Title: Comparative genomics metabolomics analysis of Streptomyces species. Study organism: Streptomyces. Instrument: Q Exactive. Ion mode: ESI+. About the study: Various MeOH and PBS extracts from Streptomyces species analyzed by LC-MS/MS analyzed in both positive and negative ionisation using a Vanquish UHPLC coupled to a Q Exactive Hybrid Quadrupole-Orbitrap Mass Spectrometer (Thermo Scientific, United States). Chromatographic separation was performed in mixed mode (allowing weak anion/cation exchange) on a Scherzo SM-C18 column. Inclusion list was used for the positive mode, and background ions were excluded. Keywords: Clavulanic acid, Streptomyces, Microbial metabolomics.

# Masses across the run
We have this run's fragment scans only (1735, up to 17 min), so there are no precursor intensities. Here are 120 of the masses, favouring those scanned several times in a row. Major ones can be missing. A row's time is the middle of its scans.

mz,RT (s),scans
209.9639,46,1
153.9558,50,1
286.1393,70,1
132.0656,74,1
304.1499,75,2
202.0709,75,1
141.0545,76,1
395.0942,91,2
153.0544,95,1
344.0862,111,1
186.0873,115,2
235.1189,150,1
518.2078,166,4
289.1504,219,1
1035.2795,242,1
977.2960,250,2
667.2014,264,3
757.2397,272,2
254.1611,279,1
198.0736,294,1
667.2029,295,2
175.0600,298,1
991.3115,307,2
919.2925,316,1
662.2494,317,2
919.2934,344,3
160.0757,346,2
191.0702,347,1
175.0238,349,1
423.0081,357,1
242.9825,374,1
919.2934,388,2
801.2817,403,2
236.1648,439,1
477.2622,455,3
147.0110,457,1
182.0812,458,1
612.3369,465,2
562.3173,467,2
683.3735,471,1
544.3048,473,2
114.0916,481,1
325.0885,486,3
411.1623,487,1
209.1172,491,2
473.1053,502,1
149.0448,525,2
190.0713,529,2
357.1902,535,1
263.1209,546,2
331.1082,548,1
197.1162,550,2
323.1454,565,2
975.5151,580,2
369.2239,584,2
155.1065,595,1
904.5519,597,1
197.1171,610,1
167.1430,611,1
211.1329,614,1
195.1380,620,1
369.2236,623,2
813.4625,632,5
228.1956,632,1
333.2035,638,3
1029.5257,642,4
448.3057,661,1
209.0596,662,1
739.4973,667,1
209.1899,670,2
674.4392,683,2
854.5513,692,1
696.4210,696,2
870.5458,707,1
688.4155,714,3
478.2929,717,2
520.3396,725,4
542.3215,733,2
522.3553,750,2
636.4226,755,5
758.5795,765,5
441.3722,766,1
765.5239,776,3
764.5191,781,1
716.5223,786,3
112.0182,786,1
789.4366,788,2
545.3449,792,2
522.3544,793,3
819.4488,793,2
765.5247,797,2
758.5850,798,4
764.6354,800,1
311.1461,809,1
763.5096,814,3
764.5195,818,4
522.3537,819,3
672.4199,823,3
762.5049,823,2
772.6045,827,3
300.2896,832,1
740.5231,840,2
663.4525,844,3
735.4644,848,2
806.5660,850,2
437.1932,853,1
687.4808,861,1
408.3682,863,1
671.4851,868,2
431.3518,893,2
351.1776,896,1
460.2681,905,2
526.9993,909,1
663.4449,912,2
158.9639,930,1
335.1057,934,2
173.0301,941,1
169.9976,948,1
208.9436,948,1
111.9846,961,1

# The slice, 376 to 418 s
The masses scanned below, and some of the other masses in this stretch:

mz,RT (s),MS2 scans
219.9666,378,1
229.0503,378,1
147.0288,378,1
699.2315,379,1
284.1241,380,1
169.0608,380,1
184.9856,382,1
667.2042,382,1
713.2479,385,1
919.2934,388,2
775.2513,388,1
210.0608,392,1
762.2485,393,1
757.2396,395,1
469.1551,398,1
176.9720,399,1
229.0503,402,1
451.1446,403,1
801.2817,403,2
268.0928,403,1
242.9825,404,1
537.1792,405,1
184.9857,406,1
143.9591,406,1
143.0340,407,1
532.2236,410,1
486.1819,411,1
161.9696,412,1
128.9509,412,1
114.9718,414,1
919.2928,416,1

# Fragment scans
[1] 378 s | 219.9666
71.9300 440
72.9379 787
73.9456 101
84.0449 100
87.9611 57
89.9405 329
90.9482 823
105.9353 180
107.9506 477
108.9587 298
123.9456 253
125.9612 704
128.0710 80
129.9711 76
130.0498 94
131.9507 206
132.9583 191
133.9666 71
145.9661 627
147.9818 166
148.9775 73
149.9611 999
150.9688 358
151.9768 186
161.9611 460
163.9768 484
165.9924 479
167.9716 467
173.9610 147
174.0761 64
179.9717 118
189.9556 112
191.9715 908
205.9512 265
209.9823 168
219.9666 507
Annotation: Reads as inorganic or metal-containing ion. (p = 0.80)

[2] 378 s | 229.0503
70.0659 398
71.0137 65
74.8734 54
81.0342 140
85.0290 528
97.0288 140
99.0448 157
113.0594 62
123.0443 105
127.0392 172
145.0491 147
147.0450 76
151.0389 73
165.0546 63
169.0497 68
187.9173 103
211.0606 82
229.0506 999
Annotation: By mass alone: 123.0443 C7H7O2+, 97.0288 C5H5O2+, 81.0342 C5H5O+.

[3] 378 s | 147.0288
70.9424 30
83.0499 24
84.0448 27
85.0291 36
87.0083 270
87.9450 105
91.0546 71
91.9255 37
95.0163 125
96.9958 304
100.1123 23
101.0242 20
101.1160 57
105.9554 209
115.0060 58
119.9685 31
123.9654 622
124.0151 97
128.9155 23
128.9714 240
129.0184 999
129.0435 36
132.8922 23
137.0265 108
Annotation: Likely formula C5H6O5 ([M+H]+, ion C5H7O5+).

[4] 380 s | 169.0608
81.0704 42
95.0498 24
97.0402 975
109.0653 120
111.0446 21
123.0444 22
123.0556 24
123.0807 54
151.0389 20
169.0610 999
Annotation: Likely formula C7H8N2O3 ([M+H]+, ion C7H9N2O3+). (p = 0.81).
Assigned peaks: 81.0704 = C6H9+ (loss of CN2O3); 97.0402 = C4H5N2O+ (loss of C3H4O2); 169.0610 = C7H9N2O3+ precursor

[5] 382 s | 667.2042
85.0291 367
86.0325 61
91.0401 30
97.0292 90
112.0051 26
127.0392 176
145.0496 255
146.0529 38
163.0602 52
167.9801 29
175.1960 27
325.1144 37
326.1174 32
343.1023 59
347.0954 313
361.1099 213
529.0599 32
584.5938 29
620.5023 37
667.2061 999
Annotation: By mass alone: 127.0392 C6H7O3+, 97.0292 C5H5O2+, 85.0291 C4H5O2+.

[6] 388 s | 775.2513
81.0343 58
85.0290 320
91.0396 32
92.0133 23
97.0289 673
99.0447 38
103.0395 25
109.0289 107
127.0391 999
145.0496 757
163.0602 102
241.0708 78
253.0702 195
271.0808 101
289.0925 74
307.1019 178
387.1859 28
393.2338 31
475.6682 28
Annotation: Ion formula probably C30H47O23+. (p = 0.64).
Possible structures (probability): OCC1OC(OC2C3COC2C(O)C(OC2C(O)C(CO)OC(OC4C5COC4C(O)C(O)O5)C2O)O3)C(O)C(OC2OC3COC(C3O)C2O)C1O as [M+H]+: 18%; OCC1OC(OC2C3COC2C(O)C(OC2C(O)C(CO)OC(OC4C5COC4C(O)C(OC4C(O)C(O)OC(CO)C4O)O5)C2O)O3)C(O)C(O)C1O as [M+H-H2O]+: 5%; other: 77%
Assigned peaks: 81.0343 = C5H5O+; 85.0290 = C4H5O2+; 97.0289 = C5H5O2+; 109.0289 = C6H5O2+; 127.0391 = C6H7O3+; 145.0496 = C6H9O4+; 163.0602 = C6H11O5+; 241.0708 = C11H13O6+; 289.0925 = C12H17O8+

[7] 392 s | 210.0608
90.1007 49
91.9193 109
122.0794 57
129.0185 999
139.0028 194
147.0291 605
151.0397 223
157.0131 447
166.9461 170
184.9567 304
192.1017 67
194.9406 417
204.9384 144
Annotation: Tentatively Citric acid, O=C(O)CC(O)(CC(=O)O)C(=O)O (C6H8O7, [M+NH4]+). This spectrum alone may not be enough to confirm it. (p = 0.65).
Possible structures for C6H8O7 [M+NH4]+ (probability): Citric acid, O=C(O)CC(O)(CC(=O)O)C(=O)O: 65%; other: 35%
Assigned peaks: 129.0185 = C5H5O4+; 147.0291 = C5H7O5+ (loss of CH5NO2); 157.0131 = C6H5O5+ (loss of 2 H2O + NH3)

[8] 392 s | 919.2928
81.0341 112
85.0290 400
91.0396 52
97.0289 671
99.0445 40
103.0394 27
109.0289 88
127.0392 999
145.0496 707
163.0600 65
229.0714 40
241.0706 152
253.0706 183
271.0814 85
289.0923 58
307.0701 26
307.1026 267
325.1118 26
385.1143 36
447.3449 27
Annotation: Ion formula probably C36H55O27+. (p = 0.65).
Assigned peaks: 81.0341 = C5H5O+; 85.0290 = C4H5O2+; 91.0396 = C3H7O3+; 97.0289 = C5H5O2+; 109.0289 = C6H5O2+; 127.0392 = C6H7O3+; 145.0496 = C6H9O4+; 163.0600 = C6H11O5+; 241.0706 = C11H13O6+; 253.0706 = C12H13O6+; 271.0814 = C12H15O7+; 289.0923 = C12H17O8+; 307.1026 = C12H19O9+

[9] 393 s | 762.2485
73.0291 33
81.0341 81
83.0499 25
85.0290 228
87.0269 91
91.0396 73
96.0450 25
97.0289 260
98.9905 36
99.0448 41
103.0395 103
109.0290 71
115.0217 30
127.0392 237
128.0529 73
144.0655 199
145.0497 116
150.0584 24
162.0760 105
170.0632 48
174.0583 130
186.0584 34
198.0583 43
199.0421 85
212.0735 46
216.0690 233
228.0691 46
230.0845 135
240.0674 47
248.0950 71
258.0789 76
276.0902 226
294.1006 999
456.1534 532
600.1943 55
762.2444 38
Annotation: By mass alone: 144.0655 C6H10NO3+, 127.0392 C6H7O3+, 109.0290 C6H5O2+, 103.0395 C4H7O3+, 97.0289 C5H5O2+, 91.0396 C3H7O3+, 85.0290 C4H5O2+, 81.0341 C5H5O+.

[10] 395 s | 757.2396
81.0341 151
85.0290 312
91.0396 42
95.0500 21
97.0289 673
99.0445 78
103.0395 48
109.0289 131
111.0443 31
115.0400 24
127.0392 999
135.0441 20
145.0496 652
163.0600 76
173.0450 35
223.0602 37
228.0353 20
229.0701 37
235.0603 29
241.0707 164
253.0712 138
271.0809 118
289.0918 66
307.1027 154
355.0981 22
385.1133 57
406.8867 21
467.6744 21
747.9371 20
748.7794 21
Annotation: Ion formula probably C30H45O22+. (p = 0.75).
Possible structures for C30H46O23 [M+H-H2O]+ (probability): OCC1OC(OC2C3COC2C(O)C(OC2C(O)C(CO)OC(OC4C5COC4C(O)C(O)O5)C2O)O3)C(O)C(OC2OC3COC(C3O)C2O)C1O: 11%; other: 89%
Assigned peaks: 81.0341 = C5H5O+; 85.0290 = C4H5O2+; 91.0396 = C3H7O3+; 97.0289 = C5H5O2+; 99.0445 = C5H7O2+; 103.0395 = C4H7O3+; 109.0289 = C6H5O2+; 127.0392 = C6H7O3+; 145.0496 = C6H9O4+; 163.0600 = C6H11O5+; 241.0707 = C11H13O6+; 253.0712 = C12H13O6+; 289.0918 = C12H17O8+; 307.1027 = C12H19O9+; 385.1133 = C17H21O10+

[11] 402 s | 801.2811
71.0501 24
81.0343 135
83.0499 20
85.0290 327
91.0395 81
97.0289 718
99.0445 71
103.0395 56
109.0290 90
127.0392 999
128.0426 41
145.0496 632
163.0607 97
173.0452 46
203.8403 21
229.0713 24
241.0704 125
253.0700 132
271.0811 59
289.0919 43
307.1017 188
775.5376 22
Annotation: By mass alone: 163.0607 C6H11O5+, 127.0392 C6H7O3+, 109.0290 C6H5O2+, 103.0395 C4H7O3+, 99.0445 C5H7O2+, 97.0289 C5H5O2+, 91.0395 C3H7O3+, 85.0290 C4H5O2+.

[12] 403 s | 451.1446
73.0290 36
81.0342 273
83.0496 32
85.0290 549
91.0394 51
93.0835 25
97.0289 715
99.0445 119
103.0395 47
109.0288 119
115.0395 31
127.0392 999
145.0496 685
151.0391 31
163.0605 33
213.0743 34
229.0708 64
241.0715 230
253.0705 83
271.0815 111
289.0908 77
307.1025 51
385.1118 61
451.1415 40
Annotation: Composition C18H27O13+; not identified further. (p = 1.00).
Assigned peaks: 81.0342 = C5H5O+; 85.0290 = C4H5O2+; 91.0394 = C3H7O3+; 97.0289 = C5H5O2+; 99.0445 = C5H7O2+; 103.0395 = C4H7O3+; 109.0288 = C6H5O2+; 127.0392 = C6H7O3+; 145.0496 = C6H9O4+; 229.0708 = C10H13O6+; 241.0715 = C11H13O6+; 271.0815 = C12H15O7+ (loss of C6H12O6); 307.1025 = C12H19O9+ (loss of C6H8O4); 451.1415 = C18H27O13+ precursor

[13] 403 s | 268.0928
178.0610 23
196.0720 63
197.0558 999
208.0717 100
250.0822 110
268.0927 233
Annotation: Ion formula probably C11H14N3O5+. (p = 0.72).
Assigned peaks: 196.0720 = C8H10N3O3+ (loss of C3H4O2); 197.0558 = C8H9N2O4+ (loss of C3H5NO); 208.0717 = C9H10N3O3+ (loss of C2H4O2); 250.0822 = C11H12N3O4+ (loss of H2O); 268.0927 = C11H14N3O5+ precursor

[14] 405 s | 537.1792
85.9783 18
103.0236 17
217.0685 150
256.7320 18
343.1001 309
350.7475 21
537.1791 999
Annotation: Ion formula probably C20H34NaO15+. (p = 0.71).
Possible structures for C20H34O15 [M+Na]+ (probability): COC1OC(CO)C(OC2OC(CO)C(OC3OC(C=O)C(O)C(O)C3C)C(O)C2O)C(O)C1O: 15%; COC1OC(COC(=O)CC(C)(C)C(=O)OO)C(OC2OC(CO)C(OC)C(O)C2O)C(O)C1O: 4%; other: 81%
Assigned peaks: 217.0685 = C7H14NaO6+; 343.1001 = C13H20NaO9+ (loss of C7H14O6); 537.1791 = C20H34NaO15+ precursor

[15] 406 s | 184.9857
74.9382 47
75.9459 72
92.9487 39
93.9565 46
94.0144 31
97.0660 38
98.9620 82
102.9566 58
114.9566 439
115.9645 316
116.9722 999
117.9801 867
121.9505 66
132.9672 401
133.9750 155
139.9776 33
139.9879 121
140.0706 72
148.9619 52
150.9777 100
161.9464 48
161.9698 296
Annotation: Reads as inorganic or metal-containing ion. (p = 0.80)

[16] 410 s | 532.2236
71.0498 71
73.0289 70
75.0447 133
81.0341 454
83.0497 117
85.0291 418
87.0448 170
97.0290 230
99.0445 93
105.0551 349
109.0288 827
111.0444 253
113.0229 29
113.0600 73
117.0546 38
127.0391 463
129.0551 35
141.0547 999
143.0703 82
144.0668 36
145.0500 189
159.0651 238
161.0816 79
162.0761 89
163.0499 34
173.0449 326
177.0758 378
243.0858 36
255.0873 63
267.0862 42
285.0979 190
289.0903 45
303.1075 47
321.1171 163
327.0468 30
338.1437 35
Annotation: Likely formula C20H34O15 ([M+NH4]+, ion C20H38NO15+). (p = 0.99).
Assigned peaks: 71.0498 = C4H7O+; 73.0289 = C3H5O2+; 75.0447 = C3H7O2+; 81.0341 = C5H5O+; 83.0497 = C5H7O+; 85.0291 = C4H5O2+; 87.0448 = C4H7O2+; 97.0290 = C5H5O2+; 99.0445 = C5H7O2+; 105.0551 = C4H9O3+; 109.0288 = C6H5O2+; 111.0444 = C6H7O2+; 113.0600 = C6H9O2+; 127.0391 = C6H7O3+; 141.0547 = C7H9O3+; 143.0703 = C7H11O3+; 145.0500 = C6H9O4+; 159.0651 = C7H11O4+; 161.0816 = C7H13O4+; 162.0761 = C6H12NO4+; 173.0449 = C7H9O5+; 177.0758 = C7H13O5+; 255.0873 = C12H15O6+; 285.0979 = C13H17O7+

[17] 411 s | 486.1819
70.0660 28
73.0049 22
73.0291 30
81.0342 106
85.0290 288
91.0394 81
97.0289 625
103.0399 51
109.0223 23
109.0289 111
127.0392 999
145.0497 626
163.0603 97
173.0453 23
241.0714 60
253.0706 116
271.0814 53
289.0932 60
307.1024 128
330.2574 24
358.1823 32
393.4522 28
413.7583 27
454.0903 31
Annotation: Likely formula C18H28O14 ([M+NH4]+, ion C18H32NO14+). (p = 0.97).
Assigned peaks: 81.0342 = C5H5O+; 85.0290 = C4H5O2+; 91.0394 = C3H7O3+; 97.0289 = C5H5O2+; 103.0399 = C4H7O3+; 109.0289 = C6H5O2+; 127.0392 = C6H7O3+; 145.0497 = C6H9O4+; 163.0603 = C6H11O5+; 241.0714 = C11H13O6+; 253.0706 = C12H13O6+; 289.0932 = C12H17O8+ (loss of C6H15NO6); 307.1024 = C12H19O9+ (loss of C6H13NO5)

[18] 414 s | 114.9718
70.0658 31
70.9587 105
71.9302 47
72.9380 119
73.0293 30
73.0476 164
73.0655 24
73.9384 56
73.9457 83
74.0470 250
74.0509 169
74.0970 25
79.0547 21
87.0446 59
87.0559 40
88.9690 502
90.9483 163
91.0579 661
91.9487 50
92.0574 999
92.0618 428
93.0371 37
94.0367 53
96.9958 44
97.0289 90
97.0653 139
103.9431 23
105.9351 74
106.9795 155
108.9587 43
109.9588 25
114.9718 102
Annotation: Probably not a sample metabolite as such: iron adduct ion, FeC2H5NO+. (p = 0.97)

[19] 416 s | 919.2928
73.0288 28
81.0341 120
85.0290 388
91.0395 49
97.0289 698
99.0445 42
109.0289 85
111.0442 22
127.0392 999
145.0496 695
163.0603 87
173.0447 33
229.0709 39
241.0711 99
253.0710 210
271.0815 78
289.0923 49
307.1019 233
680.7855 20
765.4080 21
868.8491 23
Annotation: Ion formula probably C36H55O27+. (p = 0.65).
Assigned peaks: 81.0341 = C5H5O+; 85.0290 = C4H5O2+; 91.0395 = C3H7O3+; 97.0289 = C5H5O2+; 99.0445 = C5H7O2+; 109.0289 = C6H5O2+; 127.0392 = C6H7O3+; 145.0496 = C6H9O4+; 163.0603 = C6H11O5+; 241.0711 = C11H13O6+; 253.0710 = C12H13O6+; 271.0815 = C12H15O7+; 289.0923 = C12H17O8+

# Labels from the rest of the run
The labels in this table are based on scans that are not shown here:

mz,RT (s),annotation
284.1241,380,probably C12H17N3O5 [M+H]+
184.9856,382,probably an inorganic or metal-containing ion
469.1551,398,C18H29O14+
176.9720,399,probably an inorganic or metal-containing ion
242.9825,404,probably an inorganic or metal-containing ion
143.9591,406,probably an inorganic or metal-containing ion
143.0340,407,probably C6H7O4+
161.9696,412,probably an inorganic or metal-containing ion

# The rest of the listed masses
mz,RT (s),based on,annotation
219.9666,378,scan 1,probably an inorganic or metal-containing ion
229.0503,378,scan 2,no label
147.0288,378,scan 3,probably C5H6O5 [M+H]+
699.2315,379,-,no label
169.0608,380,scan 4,probably C7H8N2O3 [M+H]+
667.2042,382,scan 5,no label
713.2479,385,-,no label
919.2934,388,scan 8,tentatively C36H55O27+
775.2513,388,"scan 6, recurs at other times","tentatively C30H47O23+ (perhaps background, or a peak's tail)"
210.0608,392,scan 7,"tentatively Citric acid, C6H8O7 [M+NH4]+"
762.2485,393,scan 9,no label
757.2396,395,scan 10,tentatively C30H45O22+
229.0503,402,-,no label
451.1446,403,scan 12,C18H27O13+
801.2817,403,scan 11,no label
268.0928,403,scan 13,tentatively C11H14N3O5+
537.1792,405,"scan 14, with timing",probably [M+Na]+ of the molecule that gives 532.2236 (C20H34O15)
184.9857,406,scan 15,probably an inorganic or metal-containing ion
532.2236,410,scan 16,probably C20H34O15 [M+NH4]+
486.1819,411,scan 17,probably C18H28O14 [M+NH4]+
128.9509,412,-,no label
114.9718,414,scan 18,probably an iron adduct ion
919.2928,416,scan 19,tentatively C36H55O27+

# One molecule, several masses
- At 410 s, 2 masses probably come from one molecule, C20H34O15: 532.2236 [M+NH4]+ and 537.1792 [M+Na]+.